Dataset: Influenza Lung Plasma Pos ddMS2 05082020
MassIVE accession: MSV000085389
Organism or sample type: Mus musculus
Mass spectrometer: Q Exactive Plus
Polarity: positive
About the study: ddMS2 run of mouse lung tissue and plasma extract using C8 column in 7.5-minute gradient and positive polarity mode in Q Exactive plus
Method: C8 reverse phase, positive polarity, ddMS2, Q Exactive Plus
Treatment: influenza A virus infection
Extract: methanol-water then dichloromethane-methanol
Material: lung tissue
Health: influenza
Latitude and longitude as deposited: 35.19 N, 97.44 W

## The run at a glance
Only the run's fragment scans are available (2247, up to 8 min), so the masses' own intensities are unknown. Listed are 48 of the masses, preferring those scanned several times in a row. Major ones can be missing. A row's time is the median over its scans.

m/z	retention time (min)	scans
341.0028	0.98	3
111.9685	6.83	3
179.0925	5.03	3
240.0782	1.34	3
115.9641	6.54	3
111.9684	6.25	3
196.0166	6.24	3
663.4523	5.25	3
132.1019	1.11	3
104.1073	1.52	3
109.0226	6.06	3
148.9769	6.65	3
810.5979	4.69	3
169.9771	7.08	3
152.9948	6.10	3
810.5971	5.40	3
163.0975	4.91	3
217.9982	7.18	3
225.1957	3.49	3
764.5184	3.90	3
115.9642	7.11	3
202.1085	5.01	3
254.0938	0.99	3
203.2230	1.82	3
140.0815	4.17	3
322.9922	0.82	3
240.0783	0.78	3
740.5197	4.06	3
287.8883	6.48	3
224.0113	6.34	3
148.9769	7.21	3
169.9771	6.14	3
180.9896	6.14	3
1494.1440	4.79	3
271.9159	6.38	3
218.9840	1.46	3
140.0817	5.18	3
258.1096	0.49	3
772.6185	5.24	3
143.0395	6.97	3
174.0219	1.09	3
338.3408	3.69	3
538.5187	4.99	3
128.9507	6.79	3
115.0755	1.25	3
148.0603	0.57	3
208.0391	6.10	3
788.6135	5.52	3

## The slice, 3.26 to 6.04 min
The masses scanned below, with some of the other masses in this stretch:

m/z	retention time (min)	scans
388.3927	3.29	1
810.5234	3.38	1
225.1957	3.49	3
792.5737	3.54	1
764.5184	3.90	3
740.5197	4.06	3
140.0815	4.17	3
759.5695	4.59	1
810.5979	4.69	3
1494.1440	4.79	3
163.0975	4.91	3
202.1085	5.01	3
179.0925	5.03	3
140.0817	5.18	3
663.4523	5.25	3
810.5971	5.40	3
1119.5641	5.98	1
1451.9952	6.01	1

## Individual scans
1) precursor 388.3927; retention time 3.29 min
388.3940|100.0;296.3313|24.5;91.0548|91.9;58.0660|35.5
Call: [M]+ of C27H50N: N-Benzyldimethylstearyl ammonium, CCCCCCCCCCCCCCCCCC[N+](C)(C)Cc1ccccc1, or an isomer much like it. Class: Benzene and substituted derivatives.
Peaks:
- 388.3940: C27H50N+ precursor
- 296.3313: C20H42N+ loss of C7H8
- 91.0548: C7H7+
- 58.0660: C3H8N+

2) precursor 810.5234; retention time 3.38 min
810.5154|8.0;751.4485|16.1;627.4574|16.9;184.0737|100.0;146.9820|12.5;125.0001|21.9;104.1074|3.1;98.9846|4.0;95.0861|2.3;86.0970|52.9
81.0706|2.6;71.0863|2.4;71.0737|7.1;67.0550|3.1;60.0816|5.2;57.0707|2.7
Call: Composition C42H78NNaO10P+; not identified further. Class: Glycerophospholipids. This ion alone may not settle the call.
Peaks:
- 627.4574: C39H64O4P+
- 146.9820: C2H5NaO4P+
- 86.0970: C5H12N+
- 60.0816: C3H10N+

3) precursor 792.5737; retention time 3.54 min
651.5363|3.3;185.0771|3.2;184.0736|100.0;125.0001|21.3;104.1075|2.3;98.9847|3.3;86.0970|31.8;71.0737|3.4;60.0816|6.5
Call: Lipid PC 34:1;O2 (C42H82NO10P, [M+H]+); chains and positions are not fixed.
Peaks:
- 184.0736: C5H15NO4P+
- 125.0001: C2H6O4P+
- 86.0970: C5H12N+
- 60.0816: C3H10N+

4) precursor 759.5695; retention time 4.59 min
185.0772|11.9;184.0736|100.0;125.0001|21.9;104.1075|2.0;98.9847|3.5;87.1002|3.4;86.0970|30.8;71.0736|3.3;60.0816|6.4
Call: Low-mass fragments fit 86.0970 C5H12N+, 60.0816 C3H10N+. No formula scored well. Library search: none.

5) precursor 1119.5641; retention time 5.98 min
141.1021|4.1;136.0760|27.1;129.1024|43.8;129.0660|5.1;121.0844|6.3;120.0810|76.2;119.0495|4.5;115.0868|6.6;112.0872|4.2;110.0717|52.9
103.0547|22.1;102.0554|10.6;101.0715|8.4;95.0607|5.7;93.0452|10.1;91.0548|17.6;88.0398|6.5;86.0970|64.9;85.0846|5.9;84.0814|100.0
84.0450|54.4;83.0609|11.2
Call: Low-mass fragments fit 129.0660 C5H9N2O2+, 120.0810 C8H10N+, 115.0868 C5H11N2O+, 110.0717 C5H8N3+, 103.0547 C8H7+, 102.0554 C4H8NO2+, 101.0715 C4H9N2O+, 95.0607 C5H7N2+, 93.0452 C5H5N2+, 91.0548 C7H7+, 88.0398 C3H6NO2+, 86.0970 C5H12N+, 84.0814 C5H10N+, 84.0450 C4H6NO+, 83.0609 C4H7N2+. Commonly read as 120.0810 (phenylalanine immonium), 110.0717 (histidine immonium), 91.0548 (benzyl or tropylium), though other structures fit. No formula scored well. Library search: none.

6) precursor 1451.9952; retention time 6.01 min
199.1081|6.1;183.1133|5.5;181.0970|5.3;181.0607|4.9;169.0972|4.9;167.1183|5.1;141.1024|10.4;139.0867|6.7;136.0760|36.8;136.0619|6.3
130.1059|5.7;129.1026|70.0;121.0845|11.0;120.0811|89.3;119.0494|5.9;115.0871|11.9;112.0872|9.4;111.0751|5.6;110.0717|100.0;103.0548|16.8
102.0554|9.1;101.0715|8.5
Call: Low-mass fragments fit 129.1026 C6H13N2O+, 120.0811 C8H10N+, 115.0871 C5H11N2O+, 112.0872 C5H10N3+, 110.0717 C5H8N3+, 103.0548 C8H7+, 102.0554 C4H8NO2+, 101.0715 C4H9N2O+. Commonly read as 120.0811 (phenylalanine immonium), 110.0717 (histidine immonium), though other structures fit. No formula scored well. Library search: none.

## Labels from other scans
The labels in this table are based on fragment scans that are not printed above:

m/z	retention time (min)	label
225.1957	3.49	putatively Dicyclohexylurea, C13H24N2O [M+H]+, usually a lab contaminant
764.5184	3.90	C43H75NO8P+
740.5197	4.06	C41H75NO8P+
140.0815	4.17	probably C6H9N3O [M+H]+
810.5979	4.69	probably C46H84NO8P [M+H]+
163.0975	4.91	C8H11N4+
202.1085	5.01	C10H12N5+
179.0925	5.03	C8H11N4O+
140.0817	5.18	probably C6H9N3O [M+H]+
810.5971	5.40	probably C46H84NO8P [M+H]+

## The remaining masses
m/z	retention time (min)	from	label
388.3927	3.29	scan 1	N-Benzyldimethylstearyl ammonium or an isomer, C27H50N [M]+, usually a lab contaminant
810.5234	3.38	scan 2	probably C42H78NNaO10P+
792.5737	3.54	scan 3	PC 34:1;O2, C42H82NO10P [M+H]+
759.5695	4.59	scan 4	not assigned
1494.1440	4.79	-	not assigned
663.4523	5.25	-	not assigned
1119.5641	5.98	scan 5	not assigned
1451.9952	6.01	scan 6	not assigned